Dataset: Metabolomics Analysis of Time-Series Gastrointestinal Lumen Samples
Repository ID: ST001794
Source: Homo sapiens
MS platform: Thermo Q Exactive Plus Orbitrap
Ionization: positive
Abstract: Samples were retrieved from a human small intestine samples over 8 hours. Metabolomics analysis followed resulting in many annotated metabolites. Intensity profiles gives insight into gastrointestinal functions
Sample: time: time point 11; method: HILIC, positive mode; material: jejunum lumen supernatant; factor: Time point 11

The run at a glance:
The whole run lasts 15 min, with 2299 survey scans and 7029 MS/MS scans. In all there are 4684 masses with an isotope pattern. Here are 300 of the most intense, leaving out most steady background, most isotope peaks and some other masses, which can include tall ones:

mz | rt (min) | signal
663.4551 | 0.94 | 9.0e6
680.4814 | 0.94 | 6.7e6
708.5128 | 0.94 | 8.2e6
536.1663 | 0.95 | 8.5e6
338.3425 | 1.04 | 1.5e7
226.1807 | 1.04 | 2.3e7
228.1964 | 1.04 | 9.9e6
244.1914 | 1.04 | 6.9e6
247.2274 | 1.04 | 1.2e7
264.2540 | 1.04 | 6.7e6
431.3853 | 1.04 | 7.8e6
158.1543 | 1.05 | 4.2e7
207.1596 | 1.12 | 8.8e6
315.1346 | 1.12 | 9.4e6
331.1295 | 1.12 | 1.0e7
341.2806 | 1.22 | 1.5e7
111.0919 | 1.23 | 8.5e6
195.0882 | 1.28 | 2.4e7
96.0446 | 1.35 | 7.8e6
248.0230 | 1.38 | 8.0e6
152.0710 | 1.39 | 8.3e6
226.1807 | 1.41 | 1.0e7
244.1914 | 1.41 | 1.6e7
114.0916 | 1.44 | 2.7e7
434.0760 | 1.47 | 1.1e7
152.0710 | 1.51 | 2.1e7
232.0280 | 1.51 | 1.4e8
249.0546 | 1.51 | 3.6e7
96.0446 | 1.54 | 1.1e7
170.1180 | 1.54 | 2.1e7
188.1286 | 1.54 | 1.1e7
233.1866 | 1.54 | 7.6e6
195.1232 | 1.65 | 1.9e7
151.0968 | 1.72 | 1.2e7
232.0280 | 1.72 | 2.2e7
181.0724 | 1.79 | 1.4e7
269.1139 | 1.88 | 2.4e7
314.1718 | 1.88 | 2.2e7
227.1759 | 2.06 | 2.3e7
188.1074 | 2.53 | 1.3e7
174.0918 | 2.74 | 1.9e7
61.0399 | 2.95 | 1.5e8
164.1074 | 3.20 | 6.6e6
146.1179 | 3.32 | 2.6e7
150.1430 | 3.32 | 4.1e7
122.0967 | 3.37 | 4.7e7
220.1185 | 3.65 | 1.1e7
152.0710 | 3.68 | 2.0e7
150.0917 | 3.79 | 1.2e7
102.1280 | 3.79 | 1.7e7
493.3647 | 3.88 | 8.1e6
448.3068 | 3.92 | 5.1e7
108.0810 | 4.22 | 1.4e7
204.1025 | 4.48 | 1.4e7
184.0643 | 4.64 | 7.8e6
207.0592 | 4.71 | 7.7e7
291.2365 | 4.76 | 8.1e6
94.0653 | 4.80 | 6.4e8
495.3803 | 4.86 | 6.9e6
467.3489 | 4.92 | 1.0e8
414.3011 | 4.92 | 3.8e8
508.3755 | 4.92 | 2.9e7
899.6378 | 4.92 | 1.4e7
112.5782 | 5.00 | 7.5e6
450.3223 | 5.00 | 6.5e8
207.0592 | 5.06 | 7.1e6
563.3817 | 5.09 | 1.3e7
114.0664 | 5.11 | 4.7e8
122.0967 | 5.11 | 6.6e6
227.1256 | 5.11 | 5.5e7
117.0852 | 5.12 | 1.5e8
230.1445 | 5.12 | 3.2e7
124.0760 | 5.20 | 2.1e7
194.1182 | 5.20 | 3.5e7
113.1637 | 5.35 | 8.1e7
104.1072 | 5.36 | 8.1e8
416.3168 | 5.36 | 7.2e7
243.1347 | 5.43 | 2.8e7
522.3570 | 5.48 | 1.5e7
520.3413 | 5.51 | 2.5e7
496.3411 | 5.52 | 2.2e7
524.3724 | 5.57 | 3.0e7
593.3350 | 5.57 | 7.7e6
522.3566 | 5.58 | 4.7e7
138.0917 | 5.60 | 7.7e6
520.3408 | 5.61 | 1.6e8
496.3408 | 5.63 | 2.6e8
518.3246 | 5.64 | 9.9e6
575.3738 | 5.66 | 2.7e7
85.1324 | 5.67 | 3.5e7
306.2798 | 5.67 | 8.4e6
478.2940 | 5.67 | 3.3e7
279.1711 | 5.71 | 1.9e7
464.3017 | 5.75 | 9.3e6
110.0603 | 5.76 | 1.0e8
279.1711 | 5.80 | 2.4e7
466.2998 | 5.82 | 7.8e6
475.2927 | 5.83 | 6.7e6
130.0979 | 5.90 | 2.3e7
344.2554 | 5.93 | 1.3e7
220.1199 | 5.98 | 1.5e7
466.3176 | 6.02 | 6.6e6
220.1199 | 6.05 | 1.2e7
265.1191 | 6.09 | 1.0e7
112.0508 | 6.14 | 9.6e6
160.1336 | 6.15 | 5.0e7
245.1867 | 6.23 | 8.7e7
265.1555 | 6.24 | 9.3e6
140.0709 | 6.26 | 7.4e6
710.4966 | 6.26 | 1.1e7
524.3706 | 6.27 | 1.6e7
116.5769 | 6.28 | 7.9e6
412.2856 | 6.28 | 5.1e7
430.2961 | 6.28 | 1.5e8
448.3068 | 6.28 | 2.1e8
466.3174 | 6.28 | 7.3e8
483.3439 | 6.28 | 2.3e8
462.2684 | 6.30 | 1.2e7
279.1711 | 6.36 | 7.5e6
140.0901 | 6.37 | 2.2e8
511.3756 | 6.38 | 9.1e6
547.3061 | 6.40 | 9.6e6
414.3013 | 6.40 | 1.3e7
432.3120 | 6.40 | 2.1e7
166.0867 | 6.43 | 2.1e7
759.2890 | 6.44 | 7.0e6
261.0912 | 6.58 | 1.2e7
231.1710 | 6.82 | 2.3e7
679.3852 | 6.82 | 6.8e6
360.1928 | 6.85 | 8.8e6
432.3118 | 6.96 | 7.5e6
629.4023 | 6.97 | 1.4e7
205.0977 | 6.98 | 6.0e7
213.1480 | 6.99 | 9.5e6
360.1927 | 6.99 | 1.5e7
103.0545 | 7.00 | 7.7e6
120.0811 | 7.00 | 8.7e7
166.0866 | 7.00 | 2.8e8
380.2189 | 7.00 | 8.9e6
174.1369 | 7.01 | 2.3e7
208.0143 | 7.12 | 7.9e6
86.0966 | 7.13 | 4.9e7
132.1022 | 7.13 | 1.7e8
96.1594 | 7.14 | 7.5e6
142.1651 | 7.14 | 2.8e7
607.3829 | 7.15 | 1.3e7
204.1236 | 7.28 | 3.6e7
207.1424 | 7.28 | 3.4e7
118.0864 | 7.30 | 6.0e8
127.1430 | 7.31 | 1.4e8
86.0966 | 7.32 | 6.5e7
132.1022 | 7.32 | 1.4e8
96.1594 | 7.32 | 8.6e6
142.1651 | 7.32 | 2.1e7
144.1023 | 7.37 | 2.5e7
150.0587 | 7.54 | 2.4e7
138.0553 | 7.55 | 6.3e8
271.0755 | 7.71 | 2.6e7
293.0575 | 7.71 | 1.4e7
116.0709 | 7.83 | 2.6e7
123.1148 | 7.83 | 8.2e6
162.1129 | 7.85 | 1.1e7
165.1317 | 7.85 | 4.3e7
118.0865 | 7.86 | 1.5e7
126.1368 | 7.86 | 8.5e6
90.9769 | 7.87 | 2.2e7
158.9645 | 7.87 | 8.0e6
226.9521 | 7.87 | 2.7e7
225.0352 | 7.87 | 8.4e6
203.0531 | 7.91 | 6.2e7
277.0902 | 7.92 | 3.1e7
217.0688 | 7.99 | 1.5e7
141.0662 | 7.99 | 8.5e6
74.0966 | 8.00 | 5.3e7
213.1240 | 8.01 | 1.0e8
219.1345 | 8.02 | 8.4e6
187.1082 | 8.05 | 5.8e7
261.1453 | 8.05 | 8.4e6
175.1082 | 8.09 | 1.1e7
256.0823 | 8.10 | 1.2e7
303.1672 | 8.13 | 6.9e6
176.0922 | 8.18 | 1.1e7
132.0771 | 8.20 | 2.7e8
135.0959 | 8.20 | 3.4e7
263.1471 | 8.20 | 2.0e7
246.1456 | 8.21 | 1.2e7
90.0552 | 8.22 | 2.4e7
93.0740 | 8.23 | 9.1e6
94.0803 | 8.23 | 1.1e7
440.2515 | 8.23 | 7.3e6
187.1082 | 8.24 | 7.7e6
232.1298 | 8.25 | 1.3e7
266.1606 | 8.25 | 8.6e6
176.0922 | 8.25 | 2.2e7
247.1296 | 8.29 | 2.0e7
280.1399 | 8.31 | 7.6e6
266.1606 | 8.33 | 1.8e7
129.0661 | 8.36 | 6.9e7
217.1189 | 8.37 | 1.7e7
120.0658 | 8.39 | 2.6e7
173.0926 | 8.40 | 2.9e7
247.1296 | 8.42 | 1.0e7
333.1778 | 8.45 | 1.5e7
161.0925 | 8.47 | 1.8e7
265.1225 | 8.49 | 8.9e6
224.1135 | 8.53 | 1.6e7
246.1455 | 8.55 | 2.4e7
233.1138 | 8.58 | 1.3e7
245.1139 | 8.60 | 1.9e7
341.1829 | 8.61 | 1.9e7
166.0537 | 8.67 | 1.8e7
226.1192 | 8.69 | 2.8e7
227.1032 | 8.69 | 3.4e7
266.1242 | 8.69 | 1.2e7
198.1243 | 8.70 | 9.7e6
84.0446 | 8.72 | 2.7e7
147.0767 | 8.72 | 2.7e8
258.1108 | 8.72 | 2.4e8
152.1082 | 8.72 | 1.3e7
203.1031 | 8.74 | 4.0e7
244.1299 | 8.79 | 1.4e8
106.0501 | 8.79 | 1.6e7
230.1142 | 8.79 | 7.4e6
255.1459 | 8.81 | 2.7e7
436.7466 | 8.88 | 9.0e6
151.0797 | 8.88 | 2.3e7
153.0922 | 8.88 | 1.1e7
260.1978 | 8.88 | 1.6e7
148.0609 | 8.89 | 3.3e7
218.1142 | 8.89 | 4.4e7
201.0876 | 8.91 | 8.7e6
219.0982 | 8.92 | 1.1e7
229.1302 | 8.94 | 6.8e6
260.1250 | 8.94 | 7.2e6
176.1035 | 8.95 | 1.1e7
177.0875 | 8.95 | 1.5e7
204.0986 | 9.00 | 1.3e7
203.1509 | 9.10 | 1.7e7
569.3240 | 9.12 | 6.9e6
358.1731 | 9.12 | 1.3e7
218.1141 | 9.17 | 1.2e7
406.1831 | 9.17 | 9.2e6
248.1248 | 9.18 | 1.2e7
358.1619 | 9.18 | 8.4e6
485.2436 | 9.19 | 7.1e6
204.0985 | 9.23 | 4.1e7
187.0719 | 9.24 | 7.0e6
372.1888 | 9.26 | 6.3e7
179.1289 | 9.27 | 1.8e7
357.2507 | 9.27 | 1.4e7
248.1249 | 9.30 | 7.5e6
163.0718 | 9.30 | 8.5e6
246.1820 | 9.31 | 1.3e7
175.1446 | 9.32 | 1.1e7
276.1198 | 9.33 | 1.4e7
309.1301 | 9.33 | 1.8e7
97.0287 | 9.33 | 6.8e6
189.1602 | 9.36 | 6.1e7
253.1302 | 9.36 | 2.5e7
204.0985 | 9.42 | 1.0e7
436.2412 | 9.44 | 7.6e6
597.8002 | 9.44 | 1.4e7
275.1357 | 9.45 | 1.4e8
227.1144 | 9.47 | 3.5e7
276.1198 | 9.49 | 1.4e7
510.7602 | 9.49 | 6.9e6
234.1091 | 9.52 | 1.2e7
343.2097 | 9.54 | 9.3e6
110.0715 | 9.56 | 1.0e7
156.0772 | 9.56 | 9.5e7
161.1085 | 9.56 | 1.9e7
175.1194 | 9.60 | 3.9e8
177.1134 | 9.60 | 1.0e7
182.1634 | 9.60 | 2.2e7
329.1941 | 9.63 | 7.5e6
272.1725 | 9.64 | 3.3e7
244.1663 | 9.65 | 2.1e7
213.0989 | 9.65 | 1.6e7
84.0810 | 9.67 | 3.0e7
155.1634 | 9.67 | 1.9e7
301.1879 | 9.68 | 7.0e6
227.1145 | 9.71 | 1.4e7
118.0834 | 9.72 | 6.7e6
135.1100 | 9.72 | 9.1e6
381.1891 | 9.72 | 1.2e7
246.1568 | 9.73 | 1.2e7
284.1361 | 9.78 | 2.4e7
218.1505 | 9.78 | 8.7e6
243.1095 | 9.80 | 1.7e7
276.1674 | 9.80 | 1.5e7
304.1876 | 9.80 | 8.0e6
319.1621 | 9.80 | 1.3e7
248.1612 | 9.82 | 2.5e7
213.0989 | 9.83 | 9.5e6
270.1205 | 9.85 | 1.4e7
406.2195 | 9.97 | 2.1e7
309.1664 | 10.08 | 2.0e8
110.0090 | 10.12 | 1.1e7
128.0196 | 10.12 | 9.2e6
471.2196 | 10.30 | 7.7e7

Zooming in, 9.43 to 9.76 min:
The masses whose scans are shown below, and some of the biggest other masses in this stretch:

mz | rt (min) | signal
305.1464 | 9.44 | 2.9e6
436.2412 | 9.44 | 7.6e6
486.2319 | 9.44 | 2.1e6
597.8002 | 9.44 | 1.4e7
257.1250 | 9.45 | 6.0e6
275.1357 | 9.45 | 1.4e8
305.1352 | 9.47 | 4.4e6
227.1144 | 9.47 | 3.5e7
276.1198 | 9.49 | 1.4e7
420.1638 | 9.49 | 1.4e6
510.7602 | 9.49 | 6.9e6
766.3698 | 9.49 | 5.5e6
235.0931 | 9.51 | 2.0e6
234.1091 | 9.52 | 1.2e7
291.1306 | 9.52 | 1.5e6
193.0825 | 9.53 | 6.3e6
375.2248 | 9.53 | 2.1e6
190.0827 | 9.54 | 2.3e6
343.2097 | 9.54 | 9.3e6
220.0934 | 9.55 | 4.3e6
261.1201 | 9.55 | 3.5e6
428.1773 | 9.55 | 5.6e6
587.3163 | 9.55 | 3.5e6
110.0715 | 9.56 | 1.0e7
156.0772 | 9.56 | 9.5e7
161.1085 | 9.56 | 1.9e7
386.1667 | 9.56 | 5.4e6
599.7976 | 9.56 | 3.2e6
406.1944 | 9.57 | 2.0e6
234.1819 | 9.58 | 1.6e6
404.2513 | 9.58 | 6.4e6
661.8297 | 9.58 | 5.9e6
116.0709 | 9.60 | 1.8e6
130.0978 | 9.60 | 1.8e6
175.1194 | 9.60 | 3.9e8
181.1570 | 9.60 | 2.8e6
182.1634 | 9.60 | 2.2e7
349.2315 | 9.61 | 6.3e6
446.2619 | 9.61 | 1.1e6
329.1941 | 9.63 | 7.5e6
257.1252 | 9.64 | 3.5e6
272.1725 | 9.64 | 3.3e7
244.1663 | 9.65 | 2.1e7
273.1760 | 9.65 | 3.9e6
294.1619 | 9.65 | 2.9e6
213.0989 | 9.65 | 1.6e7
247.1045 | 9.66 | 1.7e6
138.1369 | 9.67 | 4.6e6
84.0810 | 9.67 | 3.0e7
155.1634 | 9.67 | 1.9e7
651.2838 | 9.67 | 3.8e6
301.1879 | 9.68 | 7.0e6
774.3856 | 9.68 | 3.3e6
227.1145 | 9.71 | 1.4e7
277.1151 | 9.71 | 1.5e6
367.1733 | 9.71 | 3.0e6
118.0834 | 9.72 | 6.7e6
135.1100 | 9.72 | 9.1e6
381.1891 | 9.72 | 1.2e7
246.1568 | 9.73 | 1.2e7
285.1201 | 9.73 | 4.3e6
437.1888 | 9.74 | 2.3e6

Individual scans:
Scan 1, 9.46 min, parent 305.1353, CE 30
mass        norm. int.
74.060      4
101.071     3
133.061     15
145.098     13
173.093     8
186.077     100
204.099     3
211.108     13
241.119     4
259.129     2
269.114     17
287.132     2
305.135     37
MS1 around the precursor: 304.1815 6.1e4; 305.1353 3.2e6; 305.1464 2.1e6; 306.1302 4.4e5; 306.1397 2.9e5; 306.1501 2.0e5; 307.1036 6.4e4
Ion formula probably C12H21N2O7+. Class: Carboxylic acids and derivatives.
Peak assignments: 305.135 = C12H21N2O7+ precursor; 269.114 = C12H17N2O5+ (loss of 2 H2O); 211.108 = C10H15N2O3+ (loss of C2H6O4); 186.077 = C8H12NO4+; 173.093 = C7H13N2O3+; 145.098 = C6H13N2O2+; 133.061 = C4H9N2O3+; 74.060 = C3H8NO+
Structure candidates for C12H20N2O7 [M+H]+, most likely first: Deoxymugineic acid (DMA), O=C(O)C(O)CCNC(CCN1CCC1C(=O)O)C(=O)O (33%); not listed (67%)

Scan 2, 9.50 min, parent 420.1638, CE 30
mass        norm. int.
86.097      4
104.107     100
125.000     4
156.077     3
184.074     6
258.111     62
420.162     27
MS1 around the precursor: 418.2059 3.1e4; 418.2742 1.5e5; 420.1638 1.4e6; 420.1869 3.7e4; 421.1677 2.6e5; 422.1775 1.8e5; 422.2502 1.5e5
Neutral losses: C6H10O5 to 258.111. Low-mass fragments fit 104.107 C5H14NO+. Commonly read as 104.107 (choline), though other structures fit.

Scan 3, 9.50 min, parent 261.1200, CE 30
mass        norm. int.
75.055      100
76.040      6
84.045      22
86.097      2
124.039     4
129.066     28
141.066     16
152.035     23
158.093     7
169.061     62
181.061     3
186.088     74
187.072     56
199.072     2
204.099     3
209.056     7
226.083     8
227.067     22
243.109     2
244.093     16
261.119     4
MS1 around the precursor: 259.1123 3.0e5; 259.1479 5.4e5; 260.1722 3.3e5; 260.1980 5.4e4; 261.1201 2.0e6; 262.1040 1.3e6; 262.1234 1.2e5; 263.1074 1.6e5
[M+H]+ of C9H16N4O5; a weak lead is Gly-Gln-Gly, NCC(=O)NC(CCC(N)=O)C(=O)NCC(=O)O or something close to it. Class: Carboxylic acids and derivatives.
Peak assignments: 261.119 = C9H17N4O5+ precursor; 244.093 = C9H14N3O5+ (loss of NH3); 226.083 = C9H12N3O4+ (loss of H2O + NH3); 187.072 = C7H11N2O4+ (loss of C2H6N2O); 186.088 = C7H12N3O3+ (loss of C2H5NO2); 169.061 = C7H9N2O3+ (loss of C2H8N2O2); 158.093 = C6H12N3O2+; 152.035 = C7H6NO3+; 141.066 = C6H9N2O2+; 129.066 = C5H9N2O2+; 124.039 = C6H6NO2+; 84.045 = C4H6NO+; 76.040 = C2H6NO2+; 75.055 = C2H7N2O+

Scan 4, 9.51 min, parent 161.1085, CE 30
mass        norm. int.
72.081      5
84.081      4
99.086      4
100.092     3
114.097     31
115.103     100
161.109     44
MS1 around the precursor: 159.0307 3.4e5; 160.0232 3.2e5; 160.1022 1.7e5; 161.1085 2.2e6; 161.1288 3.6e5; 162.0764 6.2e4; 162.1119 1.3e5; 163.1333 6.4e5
Neutral losses: CH2O2 to 115.103.

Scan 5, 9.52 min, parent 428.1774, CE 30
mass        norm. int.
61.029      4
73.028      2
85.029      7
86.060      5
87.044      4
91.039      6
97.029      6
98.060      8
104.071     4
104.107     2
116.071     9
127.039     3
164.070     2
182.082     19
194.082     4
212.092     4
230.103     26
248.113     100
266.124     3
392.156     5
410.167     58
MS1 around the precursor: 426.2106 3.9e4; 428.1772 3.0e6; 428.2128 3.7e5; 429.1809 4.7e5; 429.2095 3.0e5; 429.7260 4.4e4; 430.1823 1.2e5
Likely formula C16H29NO12 ([M+H]+, ion C16H30NO12+).
Peak assignments: 410.167 = C16H28NO11+ (loss of H2O); 392.156 = C16H26NO10+ (loss of 2 H2O); 248.113 = C10H18NO6+; 230.103 = C10H16NO5+; 212.092 = C10H14NO4+; 182.082 = C9H12NO3+; 116.071 = C5H10NO2+; 104.071 = C4H10NO2+; 98.060 = C5H8NO+; 97.029 = C5H5O2+; 91.039 = C3H7O3+; 86.060 = C4H8NO+; 85.029 = C4H5O2+
Structure candidates for C16H29NO12 [M+H]+, most likely first: O=C(O)CCCNCC1(O)OCC(O)C(OC2OC(CO)C(O)C(O)C2O)C1O (in silico) (6%); O=C(O)CCCNCC1(O)OC(CO)C(OC2OC(CO)C(O)C(O)C2O)C1O (in silico) (4%); not listed (90%)

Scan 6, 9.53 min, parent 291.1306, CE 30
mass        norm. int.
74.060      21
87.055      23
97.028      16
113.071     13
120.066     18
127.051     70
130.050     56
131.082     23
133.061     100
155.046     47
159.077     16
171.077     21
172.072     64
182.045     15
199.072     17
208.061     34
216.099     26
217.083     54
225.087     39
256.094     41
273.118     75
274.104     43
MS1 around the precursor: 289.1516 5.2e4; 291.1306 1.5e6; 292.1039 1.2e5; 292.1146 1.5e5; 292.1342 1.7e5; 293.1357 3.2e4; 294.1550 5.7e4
Likely formula C10H18N4O6 ([M+H]+, ion C10H19N4O6+). Class: Carboxylic acids and derivatives.
Peak assignments: 274.104 = C10H16N3O6+ (loss of NH3); 256.094 = C10H14N3O5+ (loss of H2O + NH3); 217.083 = C8H13N2O5+ (loss of C2H6N2O); 216.099 = C8H14N3O4+ (loss of C2H5NO2); 199.072 = C8H11N2O4+ (loss of C2H8N2O2); 182.045 = C8H8NO4+; 172.072 = C6H10N3O3+; 171.077 = C7H11N2O3+; 159.077 = C6H11N2O3+; 155.046 = C6H7N2O3+; 133.061 = C4H9N2O3+; 131.082 = C5H11N2O2+; 130.050 = C5H8NO3+; 127.051 = C5H7N2O2+; 120.066 = C4H10NO3+; 113.071 = C5H9N2O+; 97.028 = C5H5O2+; 87.055 = C3H7N2O+; 74.060 = C3H8NO+
Structure candidates for C10H18N4O6 [M+H]+, most likely first: Gly-Asn-Thr, CC(O)C(NC(=O)C(CC(N)=O)NC(=O)CN)C(=O)O (49%); not listed (51%)

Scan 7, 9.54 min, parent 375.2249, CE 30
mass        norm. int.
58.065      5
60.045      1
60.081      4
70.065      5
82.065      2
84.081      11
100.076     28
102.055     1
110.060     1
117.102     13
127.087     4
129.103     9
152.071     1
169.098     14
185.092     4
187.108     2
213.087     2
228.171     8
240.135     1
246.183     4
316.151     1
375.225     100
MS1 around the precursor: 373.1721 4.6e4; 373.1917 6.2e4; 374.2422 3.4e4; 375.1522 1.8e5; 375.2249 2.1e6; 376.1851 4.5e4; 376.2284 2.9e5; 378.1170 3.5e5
Composition C16H31N4O6+; not identified further. Class: Carboxylic acids and derivatives.
Peak assignments: 375.225 = C16H31N4O6+ precursor; 316.151 = C13H22N3O6+ (loss of C3H9N); 246.183 = C11H24N3O3+; 240.135 = C11H18N3O3+; 228.171 = C11H22N3O2+; 213.087 = C9H13N2O4+; 187.108 = C8H15N2O3+; 185.092 = C8H13N2O3+; 169.098 = C8H13N2O2+; 152.071 = C8H10NO2+; 129.103 = C6H13N2O+; 127.087 = C6H11N2O+; 117.102 = C5H13N2O+; 110.060 = C6H8NO+; 102.055 = C4H8NO2+; 100.076 = C5H10NO+; 84.081 = C5H10N+; 82.065 = C5H8N+; 70.065 = C4H8N+; 60.081 = C3H10N+; 60.045 = C2H6NO+; 58.065 = C3H8N+

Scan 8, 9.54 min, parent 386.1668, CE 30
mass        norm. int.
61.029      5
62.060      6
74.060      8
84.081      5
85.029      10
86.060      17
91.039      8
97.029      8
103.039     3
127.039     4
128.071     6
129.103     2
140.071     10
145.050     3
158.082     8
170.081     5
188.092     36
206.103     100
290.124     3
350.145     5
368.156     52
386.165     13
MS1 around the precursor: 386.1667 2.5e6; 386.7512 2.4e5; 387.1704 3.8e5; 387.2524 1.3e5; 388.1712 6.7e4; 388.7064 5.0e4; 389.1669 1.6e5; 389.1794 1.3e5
Likely formula C14H27NO11 ([M+H]+, ion C14H28NO11+). Class: Organooxygen compounds.
Peak assignments: 386.165 = C14H28NO11+ precursor; 368.156 = C14H26NO10+ (loss of H2O); 350.145 = C14H24NO9+ (loss of 2 H2O); 206.103 = C8H16NO5+; 188.092 = C8H14NO4+; 170.081 = C8H12NO3+; 158.082 = C7H12NO3+; 140.071 = C7H10NO2+; 128.071 = C6H10NO2+; 97.029 = C5H5O2+; 91.039 = C3H7O3+; 86.060 = C4H8NO+; 85.029 = C4H5O2+; 84.081 = C5H10N+; 74.060 = C3H8NO+; 62.060 = C2H8NO+; 61.029 = C2H5O2+

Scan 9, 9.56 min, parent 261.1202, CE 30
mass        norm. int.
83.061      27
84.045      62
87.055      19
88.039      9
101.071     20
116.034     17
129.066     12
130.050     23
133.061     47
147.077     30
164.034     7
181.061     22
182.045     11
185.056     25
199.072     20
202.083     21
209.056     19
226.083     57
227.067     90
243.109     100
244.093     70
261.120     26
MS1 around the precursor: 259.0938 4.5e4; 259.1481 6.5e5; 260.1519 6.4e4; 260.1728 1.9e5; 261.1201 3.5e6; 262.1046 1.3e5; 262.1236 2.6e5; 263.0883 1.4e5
Likely formula C9H16N4O5 ([M+H]+, ion C9H17N4O5+). Class: Carboxylic acids and derivatives.
Peak assignments: 261.120 = C9H17N4O5+ precursor; 244.093 = C9H14N3O5+ (loss of NH3); 243.109 = C9H15N4O4+ (loss of H2O); 226.083 = C9H12N3O4+ (loss of H2O + NH3); 202.083 = C7H12N3O4+ (loss of C2H5NO); 199.072 = C8H11N2O4+ (loss of CH6N2O); 185.056 = C7H9N2O4+ (loss of C2H8N2O); 182.045 = C8H8NO4+; 181.061 = C8H9N2O3+; 164.034 = C8H6NO3+; 147.077 = C5H11N2O3+; 133.061 = C4H9N2O3+; 130.050 = C5H8NO3+; 129.066 = C5H9N2O2+; 116.034 = C4H6NO3+; 101.071 = C4H9N2O+; 88.039 = C3H6NO2+; 87.055 = C3H7N2O+; 84.045 = C4H6NO+; 83.061 = C4H7N2+
Structure candidates for C9H16N4O5 [M+H]+, most likely first: Asn-Gln, NC(=O)CCC(NC(=O)C(N)CC(N)=O)C(=O)O (12%); Glutaminyl-asparagine, NC(=O)CCC(N)C(=O)NC(CC(N)=O)C(=O)O (6%); not listed (82%)

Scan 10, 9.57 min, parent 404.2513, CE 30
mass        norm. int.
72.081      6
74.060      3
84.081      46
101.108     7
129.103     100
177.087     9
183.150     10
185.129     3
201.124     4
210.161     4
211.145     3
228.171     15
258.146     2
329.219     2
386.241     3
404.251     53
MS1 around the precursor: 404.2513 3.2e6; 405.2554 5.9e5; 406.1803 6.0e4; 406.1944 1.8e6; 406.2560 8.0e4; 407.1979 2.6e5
Likely formula C17H33N5O6 ([M+H]+, ion C17H34N5O6+). Class: Polypeptides.
Peak assignments: 404.251 = C17H34N5O6+ precursor; 228.171 = C11H22N3O2+; 210.161 = C11H20N3O+; 183.150 = C10H19N2O+; 177.087 = C6H13N2O4+; 129.103 = C6H13N2O+; 101.108 = C5H13N2+; 84.081 = C5H10N+; 72.081 = C4H10N+
Structure candidates for C17H33N5O6 [M+H]+, most likely first: CC(C)C(NC(=O)C(N)CCCCN)C(=O)NC(C(=O)NCC(=O)O)C(C)O (in silico) (12%); not listed (88%)

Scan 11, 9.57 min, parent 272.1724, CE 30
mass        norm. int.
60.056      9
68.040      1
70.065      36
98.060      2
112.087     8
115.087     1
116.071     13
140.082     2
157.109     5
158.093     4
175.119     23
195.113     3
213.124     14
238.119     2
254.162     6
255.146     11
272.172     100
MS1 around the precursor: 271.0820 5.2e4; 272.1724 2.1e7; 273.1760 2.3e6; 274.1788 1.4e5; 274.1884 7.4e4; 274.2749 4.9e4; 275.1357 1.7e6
Composition C11H22N5O3+; not identified further. Class: Carboxylic acids and derivatives.
Peak assignments: 272.172 = C11H22N5O3+ precursor; 255.146 = C11H19N4O3+ (loss of NH3); 254.162 = C11H20N5O2+ (loss of H2O); 213.124 = C10H17N2O3+ (loss of CH5N3); 195.113 = C10H15N2O2+ (loss of CH7N3O); 175.119 = C6H15N4O2+ (loss of C5H7NO); 158.093 = C6H12N3O2+; 157.109 = C6H13N4O+; 140.082 = C6H10N3O+; 116.071 = C5H10NO2+; 112.087 = C5H10N3+; 98.060 = C5H8NO+; 70.065 = C4H8N+

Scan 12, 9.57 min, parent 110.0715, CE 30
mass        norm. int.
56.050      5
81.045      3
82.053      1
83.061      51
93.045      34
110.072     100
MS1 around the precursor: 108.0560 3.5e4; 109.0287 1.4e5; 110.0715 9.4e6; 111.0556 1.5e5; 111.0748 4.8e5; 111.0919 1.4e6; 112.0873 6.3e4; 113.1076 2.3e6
Composition C5H8N3+; not identified further. May be an in-source fragment.
Peak assignments: 110.072 = C5H8N3+ precursor; 93.045 = C5H5N2+ (loss of NH3); 83.061 = C4H7N2+ (loss of HCN); 81.045 = C4H5N2+ (loss of CH3N); 56.050 = C3H6N+ (loss of C2H2N2)

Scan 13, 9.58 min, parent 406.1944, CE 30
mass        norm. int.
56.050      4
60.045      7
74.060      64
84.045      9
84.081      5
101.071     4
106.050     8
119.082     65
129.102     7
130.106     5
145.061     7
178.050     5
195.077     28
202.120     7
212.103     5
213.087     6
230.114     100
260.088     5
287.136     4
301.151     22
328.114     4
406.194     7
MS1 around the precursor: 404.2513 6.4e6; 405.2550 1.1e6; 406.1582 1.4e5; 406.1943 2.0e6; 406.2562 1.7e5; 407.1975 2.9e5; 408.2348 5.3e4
Ion formula probably C15H28N5O8+.
Peak assignments: 406.194 = C15H28N5O8+ precursor; 328.114 = C13H18N3O7+; 301.151 = C12H21N4O5+; 287.136 = C11H19N4O5+; 260.088 = C9H14N3O6+; 230.114 = C9H16N3O4+; 213.087 = C9H13N2O4+; 212.103 = C9H14N3O3+; 195.077 = C9H11N2O3+; 178.050 = C9H8NO3+; 145.061 = C5H9N2O3+; 129.102 = C6H13N2O+; 119.082 = C4H11N2O2+; 106.050 = C3H8NO3+; 84.081 = C5H10N+; 84.045 = C4H6NO+; 74.060 = C3H8NO+; 60.045 = C2H6NO+; 56.050 = C3H6N+
Structure candidates for C15H27N5O8 [M+H]+, most likely first: CC(O)C(N)C(=O)NC(CCC(N)=O)C(=O)NC(C(=O)NCC(=O)O)C(C)O (in silico) (5%); CC(NC(=O)C(CCC(N)=O)NC(=O)C(N)C(C)O)C(=O)NC(CO)C(=O)O (in silico) (5%); not listed (90%)

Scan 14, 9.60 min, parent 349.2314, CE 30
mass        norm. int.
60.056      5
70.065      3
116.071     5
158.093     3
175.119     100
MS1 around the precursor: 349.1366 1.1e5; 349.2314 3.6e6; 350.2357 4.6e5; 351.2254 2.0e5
Composition C12H29N8O4+; not identified further. Class: Carboxylic acids and derivatives.
Peak assignments: 175.119 = C6H15N4O2+; 116.071 = C5H10NO2+

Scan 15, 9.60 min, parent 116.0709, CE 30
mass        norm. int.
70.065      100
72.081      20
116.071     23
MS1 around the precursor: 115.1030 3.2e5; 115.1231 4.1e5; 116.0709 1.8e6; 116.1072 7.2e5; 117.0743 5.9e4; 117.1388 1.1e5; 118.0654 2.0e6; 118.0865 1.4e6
Composition C5H10NO2+; not identified further. Class: Carboxylic acids and derivatives. May be an in-source fragment.
Peak assignments: 116.071 = C5H10NO2+ precursor; 72.081 = C4H10N+ (loss of CO2); 70.065 = C4H8N+ (loss of CH2O2)

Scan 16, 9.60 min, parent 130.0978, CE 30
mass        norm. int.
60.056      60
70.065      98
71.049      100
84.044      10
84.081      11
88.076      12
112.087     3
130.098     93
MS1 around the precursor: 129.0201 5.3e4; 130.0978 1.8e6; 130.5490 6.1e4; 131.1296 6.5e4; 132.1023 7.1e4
Composition C5H12N3O+; not identified further. May be an in-source fragment.
Peak assignments: 130.098 = C5H12N3O+ precursor; 88.076 = C4H10NO+ (loss of CH2N2); 84.044 = C4H6NO+ (loss of CH6N2); 71.049 = C4H7O+ (loss of CH5N3); 70.065 = C4H8N+ (loss of CH4N2O)

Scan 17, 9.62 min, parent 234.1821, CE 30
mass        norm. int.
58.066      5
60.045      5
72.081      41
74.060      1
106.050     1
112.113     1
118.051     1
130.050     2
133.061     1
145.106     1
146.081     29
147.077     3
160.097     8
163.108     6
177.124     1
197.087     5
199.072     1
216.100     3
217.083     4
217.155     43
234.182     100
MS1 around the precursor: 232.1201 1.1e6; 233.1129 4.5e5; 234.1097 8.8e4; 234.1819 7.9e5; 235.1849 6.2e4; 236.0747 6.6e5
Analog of 3-hydroxypropionyl spermidine (NCCCNCCCCNC(=O)CCO); mass difference +15.9949, +O. Likely C10H23N3O3, observed as [M+H]+. Probably an extra oxygen (hydroxylated or oxidized form); the site is not known. Treat the relationship as a lead only.
Peak assignments: 234.182 = C10H24N3O3+ precursor; 217.155 = C10H21N2O3+ (loss of NH3); 177.124 = C7H17N2O3+ (loss of C3H7N); 163.108 = C6H15N2O3+ (loss of C4H9N); 160.097 = C7H14NO3+ (loss of C3H10N2); 146.081 = C6H12NO3+ (loss of C4H12N2); 118.051 = C4H8NO3+; 112.113 = C7H14N+; 74.060 = C3H8NO+; 72.081 = C4H10N+; 58.066 = C3H8N+

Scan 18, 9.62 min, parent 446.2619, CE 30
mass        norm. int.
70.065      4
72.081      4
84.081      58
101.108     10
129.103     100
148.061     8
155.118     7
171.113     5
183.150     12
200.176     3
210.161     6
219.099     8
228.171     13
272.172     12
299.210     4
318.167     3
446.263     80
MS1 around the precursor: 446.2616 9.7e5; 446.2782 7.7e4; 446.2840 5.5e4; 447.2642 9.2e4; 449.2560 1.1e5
Likely formula C19H35N5O7 ([M+H]+, ion C19H36N5O7+). Class: Carboxylic acids and derivatives.
Peak assignments: 446.263 = C19H36N5O7+ precursor; 272.172 = C11H22N5O3+; 228.171 = C11H22N3O2+; 219.099 = C8H15N2O5+; 210.161 = C11H20N3O+; 183.150 = C10H19N2O+; 171.113 = C8H15N2O2+; 155.118 = C8H15N2O+; 148.061 = C5H10NO4+; 129.103 = C6H13N2O+; 101.108 = C5H13N2+; 84.081 = C5H10N+; 72.081 = C4H10N+

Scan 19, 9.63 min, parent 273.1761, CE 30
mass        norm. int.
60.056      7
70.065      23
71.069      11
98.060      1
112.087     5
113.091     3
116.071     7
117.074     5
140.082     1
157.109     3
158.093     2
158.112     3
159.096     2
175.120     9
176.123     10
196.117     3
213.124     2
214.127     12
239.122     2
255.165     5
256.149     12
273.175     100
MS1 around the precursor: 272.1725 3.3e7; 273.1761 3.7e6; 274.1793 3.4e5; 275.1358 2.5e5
Composition C11H22N5O3+; not identified further. What was isolated is the M+1 isotope of that ion.

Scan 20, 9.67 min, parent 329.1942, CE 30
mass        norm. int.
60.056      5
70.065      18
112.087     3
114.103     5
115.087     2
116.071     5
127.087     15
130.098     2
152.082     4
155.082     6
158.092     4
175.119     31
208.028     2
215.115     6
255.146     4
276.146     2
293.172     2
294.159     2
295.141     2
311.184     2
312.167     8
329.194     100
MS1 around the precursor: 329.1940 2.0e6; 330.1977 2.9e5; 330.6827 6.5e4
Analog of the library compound (CCC(C)C(N)C(=O)N1CCCC1C(=O)NC(CCCN=C(N)N)C(=O)O); mass difference -56.0626, -C4H8. Ion C13H25N6O4+, neutral C13H24N6O4. The formula is firmer than the structure.
Peak assignments: 329.194 = C13H25N6O4+ precursor; 312.167 = C13H22N5O4+ (loss of NH3); 311.184 = C13H23N6O3+ (loss of H2O); 293.172 = C13H21N6O2+ (loss of 2 H2O); 255.146 = C11H19N4O3+ (loss of C2H6N2O); 175.119 = C6H15N4O2+; 158.092 = C6H12N3O2+; 155.082 = C7H11N2O2+; 130.098 = C5H12N3O+; 127.087 = C6H11N2O+; 116.071 = C5H10NO2+; 115.087 = C5H11N2O+; 114.103 = C5H12N3+; 112.087 = C5H10N3+; 70.065 = C4H8N+

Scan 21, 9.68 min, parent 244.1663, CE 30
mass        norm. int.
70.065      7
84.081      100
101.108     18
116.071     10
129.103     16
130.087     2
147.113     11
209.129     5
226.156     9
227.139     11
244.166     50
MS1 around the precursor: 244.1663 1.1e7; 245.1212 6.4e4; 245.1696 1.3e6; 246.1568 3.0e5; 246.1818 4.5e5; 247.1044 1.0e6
Tentative: Lysylproline (C11H21N3O3, [M+H]+), NCCCCC(N)C(=O)N1CCCC1C(=O)O, or a close isomer. Class: Carboxylic acids and derivatives.
Peak assignments: 244.166 = C11H22N3O3+ precursor; 227.139 = C11H19N2O3+ (loss of NH3); 226.156 = C11H20N3O2+ (loss of H2O); 209.129 = C11H17N2O2+ (loss of H2O + NH3); 147.113 = C6H15N2O2+ (loss of C5H7NO); 130.087 = C6H12NO2+; 129.103 = C6H13N2O+; 116.071 = C5H10NO2+; 101.108 = C5H13N2+; 84.081 = C5H10N+; 70.065 = C4H8N+

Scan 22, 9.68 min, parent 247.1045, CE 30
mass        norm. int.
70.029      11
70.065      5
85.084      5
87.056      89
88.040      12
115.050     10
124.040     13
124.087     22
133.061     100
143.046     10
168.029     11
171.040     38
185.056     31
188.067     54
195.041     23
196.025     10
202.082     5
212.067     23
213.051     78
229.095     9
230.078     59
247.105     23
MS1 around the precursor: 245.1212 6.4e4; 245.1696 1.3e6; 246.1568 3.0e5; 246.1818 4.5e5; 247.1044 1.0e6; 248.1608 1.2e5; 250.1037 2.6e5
[M+H]+ of C8H14N4O5; a weak lead is Asparaginyl-asparagine, NC(=O)CC(N)C(=O)NC(CC(N)=O)C(=O)O or something close to it. Class: Carboxylic acids and derivatives.
Peak assignments: 247.105 = C8H15N4O5+ precursor; 230.078 = C8H12N3O5+ (loss of NH3); 212.067 = C8H10N3O4+ (loss of H2O + NH3); 202.082 = C7H12N3O4+ (loss of CH3NO); 188.067 = C6H10N3O4+ (loss of C2H5NO); 185.056 = C7H9N2O4+ (loss of CH6N2O); 171.040 = C6H7N2O4+ (loss of C2H8N2O); 168.029 = C7H6NO4+; 143.046 = C5H7N2O3+; 133.061 = C4H9N2O3+; 124.087 = C6H10N3+; 124.040 = C6H6NO2+; 115.050 = C4H7N2O2+; 88.040 = C3H6NO2+; 87.056 = C3H7N2O+; 70.065 = C4H8N+; 70.029 = C3H4NO+

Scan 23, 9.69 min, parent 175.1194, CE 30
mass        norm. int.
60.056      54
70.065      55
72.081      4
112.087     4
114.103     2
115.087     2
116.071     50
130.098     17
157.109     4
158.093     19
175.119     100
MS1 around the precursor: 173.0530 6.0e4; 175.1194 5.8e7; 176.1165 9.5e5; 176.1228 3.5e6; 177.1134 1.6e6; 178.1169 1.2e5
[M+H]+, C6H14N4O2, N=C(N)NCCCC(N)C(=O)O, Arginine [level 2].
Peak assignments: 175.119 = C6H15N4O2+ precursor; 158.093 = C6H12N3O2+ (loss of NH3); 157.109 = C6H13N4O+ (loss of H2O); 130.098 = C5H12N3O+ (loss of CH3NO); 116.071 = C5H10NO2+ (loss of CH5N3); 115.087 = C5H11N2O+ (loss of CH4N2O); 114.103 = C5H12N3+ (loss of CH3NO2); 112.087 = C5H10N3+ (loss of CH5NO2); 72.081 = C4H10N+; 70.065 = C4H8N+

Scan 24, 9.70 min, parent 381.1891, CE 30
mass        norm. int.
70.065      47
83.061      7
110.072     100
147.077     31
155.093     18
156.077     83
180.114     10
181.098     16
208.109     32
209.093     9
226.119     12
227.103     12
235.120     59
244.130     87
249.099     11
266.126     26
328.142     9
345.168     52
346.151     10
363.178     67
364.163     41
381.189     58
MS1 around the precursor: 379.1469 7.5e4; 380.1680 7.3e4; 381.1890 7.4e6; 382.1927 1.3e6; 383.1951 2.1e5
Likely formula C16H24N6O5 ([M+H]+, ion C16H25N6O5+).
Peak assignments: 381.189 = C16H25N6O5+ precursor; 364.163 = C16H22N5O5+ (loss of NH3); 363.178 = C16H23N6O4+ (loss of H2O); 346.151 = C16H20N5O4+ (loss of H2O + NH3); 345.168 = C16H21N6O3+ (loss of 2 H2O); 328.142 = C16H18N5O3+ (loss of 2 H2O + NH3); 266.126 = C11H16N5O3+; 249.099 = C11H13N4O3+; 244.130 = C10H18N3O4+; 235.120 = C11H15N4O2+; 227.103 = C10H15N2O4+; 226.119 = C10H16N3O3+; 209.093 = C10H13N2O3+; 208.109 = C10H14N3O2+; 181.098 = C9H13N2O2+; 180.114 = C9H14N3O+; 156.077 = C6H10N3O2+; 155.093 = C6H11N4O+; 147.077 = C5H11N2O3+; 110.072 = C5H8N3+; 83.061 = C4H7N2+; 70.065 = C4H8N+

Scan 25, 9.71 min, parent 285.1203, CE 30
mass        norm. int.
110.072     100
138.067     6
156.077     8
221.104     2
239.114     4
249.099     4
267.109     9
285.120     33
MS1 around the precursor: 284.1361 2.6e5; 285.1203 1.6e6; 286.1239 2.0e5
Level 3: related to the [M+H]+ ion of Histidylserine, NC(Cc1cnc[nH]1)C(=O)NC(CO)C(=O)O, with +C2H2O (+42.0106 Da). That gives C11H16N4O5 ([M+H]+).
Peak assignments: 285.120 = C11H17N4O5+ precursor; 267.109 = C11H15N4O4+ (loss of H2O); 249.099 = C11H13N4O3+ (loss of 2 H2O); 239.114 = C10H15N4O3+ (loss of CH2O2); 221.104 = C10H13N4O2+ (loss of CH2O2 + H2O); 156.077 = C6H10N3O2+; 138.067 = C6H8N3O+; 110.072 = C5H8N3+

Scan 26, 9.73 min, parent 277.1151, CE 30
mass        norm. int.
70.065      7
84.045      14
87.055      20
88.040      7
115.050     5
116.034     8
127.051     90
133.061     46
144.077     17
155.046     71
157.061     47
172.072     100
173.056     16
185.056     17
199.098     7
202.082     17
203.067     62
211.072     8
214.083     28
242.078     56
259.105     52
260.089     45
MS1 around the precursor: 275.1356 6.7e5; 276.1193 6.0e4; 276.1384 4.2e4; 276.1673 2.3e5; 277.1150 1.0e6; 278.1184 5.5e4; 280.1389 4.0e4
Likely Gly-Asn-Ser, NCC(=O)NC(CC(N)=O)C(=O)NC(CO)C(=O)O or a close isomer (C9H16N4O6, [M+H]+).
Peak assignments: 260.089 = C9H14N3O6+ (loss of NH3); 259.105 = C9H15N4O5+ (loss of H2O); 242.078 = C9H12N3O5+ (loss of H2O + NH3); 214.083 = C8H12N3O4+ (loss of CH5NO2); 203.067 = C7H11N2O5+ (loss of C2H6N2O); 202.082 = C7H12N3O4+ (loss of C2H5NO2); 185.056 = C7H9N2O4+ (loss of C2H8N2O2); 173.056 = C6H9N2O4+; 172.072 = C6H10N3O3+; 157.061 = C6H9N2O3+; 155.046 = C6H7N2O3+; 144.077 = C5H10N3O2+; 133.061 = C4H9N2O3+; 127.051 = C5H7N2O2+; 116.034 = C4H6NO3+; 115.050 = C4H7N2O2+; 88.040 = C3H6NO2+; 87.055 = C3H7N2O+; 84.045 = C4H6NO+; 70.065 = C4H8N+

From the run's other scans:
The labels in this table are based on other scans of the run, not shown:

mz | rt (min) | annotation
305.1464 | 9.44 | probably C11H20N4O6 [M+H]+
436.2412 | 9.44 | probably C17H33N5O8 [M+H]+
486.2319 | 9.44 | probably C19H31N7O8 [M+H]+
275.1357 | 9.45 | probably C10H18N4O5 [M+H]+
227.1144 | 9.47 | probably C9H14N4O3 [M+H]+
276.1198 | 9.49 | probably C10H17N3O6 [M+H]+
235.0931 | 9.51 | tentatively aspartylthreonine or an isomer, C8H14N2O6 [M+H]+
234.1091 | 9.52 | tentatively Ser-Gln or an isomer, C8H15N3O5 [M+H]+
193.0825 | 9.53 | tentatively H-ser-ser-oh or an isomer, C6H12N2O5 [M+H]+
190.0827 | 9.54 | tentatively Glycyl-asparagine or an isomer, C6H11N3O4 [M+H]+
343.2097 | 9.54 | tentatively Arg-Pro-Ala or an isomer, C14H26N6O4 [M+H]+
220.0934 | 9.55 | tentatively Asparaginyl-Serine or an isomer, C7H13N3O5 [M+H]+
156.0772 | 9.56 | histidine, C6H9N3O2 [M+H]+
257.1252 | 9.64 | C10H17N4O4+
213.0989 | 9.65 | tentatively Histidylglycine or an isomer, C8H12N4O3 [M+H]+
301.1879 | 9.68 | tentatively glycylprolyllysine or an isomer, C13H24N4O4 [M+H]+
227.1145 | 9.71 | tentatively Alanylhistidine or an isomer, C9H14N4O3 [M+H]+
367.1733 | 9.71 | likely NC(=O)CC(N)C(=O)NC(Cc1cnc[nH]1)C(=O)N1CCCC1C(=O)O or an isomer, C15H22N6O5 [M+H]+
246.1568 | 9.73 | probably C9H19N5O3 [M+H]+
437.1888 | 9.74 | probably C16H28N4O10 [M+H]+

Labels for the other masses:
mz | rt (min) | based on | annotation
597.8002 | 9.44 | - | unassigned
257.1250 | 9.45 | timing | probably [M+H-H2O]+ of the molecule that gives 275.1357 (C10H18N4O5)
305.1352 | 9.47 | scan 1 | tentatively C12H21N2O7+
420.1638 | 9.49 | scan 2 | unassigned
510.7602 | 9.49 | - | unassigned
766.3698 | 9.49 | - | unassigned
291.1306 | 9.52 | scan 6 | probably C10H18N4O6 [M+H]+
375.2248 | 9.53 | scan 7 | C16H31N4O6+
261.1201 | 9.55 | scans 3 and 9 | tentatively Gly-Gln-Gly or an isomer, C9H16N4O5 [M+H]+
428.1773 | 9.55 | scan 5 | probably C16H29NO12 [M+H]+
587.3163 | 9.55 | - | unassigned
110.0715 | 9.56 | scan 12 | C5H8N3+
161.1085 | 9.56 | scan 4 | unassigned
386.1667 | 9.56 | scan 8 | probably C14H27NO11 [M+H]+
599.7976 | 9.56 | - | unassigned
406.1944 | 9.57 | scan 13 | tentatively C15H28N5O8+
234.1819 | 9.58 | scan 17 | probably C10H23N3O3 [M+H]+
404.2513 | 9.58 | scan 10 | probably C17H33N5O6 [M+H]+
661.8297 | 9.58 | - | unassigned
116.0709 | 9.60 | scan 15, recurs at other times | C5H10NO2+ (perhaps background, or a peak's tail)
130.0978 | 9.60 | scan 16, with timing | C5H12N3O+, probably an in-source fragment of the molecule that gives 175.1194 (putatively Arginine)
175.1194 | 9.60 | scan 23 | putatively Arginine, C6H14N4O2 [M+H]+
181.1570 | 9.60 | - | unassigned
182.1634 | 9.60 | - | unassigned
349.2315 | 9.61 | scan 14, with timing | probably [2M+H]+ of the molecule that gives 175.1194 (putatively Arginine)
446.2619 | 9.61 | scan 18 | probably C19H35N5O7 [M+H]+
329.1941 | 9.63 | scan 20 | C13H25N6O4+
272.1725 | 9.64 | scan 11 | C11H22N5O3+
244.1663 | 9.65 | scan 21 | tentatively Lysylproline or an isomer, C11H21N3O3 [M+H]+
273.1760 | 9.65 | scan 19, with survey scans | probably an isotope peak of 272.1725
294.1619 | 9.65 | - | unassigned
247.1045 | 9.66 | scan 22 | tentatively Asparaginyl-asparagine or an isomer, C8H14N4O5 [M+H]+
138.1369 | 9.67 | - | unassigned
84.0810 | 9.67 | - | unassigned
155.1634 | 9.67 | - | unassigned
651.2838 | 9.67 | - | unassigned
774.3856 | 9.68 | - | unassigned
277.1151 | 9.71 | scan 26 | likely Gly-Asn-Ser or an isomer, C9H16N4O6 [M+H]+
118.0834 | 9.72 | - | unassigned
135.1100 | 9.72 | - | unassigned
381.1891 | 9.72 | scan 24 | probably C16H24N6O5 [M+H]+
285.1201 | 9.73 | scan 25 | probably C11H16N4O5 [M+H]+

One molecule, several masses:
- At 9.45 min, 2 masses probably come from one molecule, C10H18N4O5: 275.1357 [M+H]+ and 257.1250 [M+H-H2O]+.
- At 9.60 min, 3 masses probably come from one molecule, putatively Arginine (C6H14N4O2): 175.1194 [M+H]+, 349.2315 [2M+H]+ and 130.0978 fragment.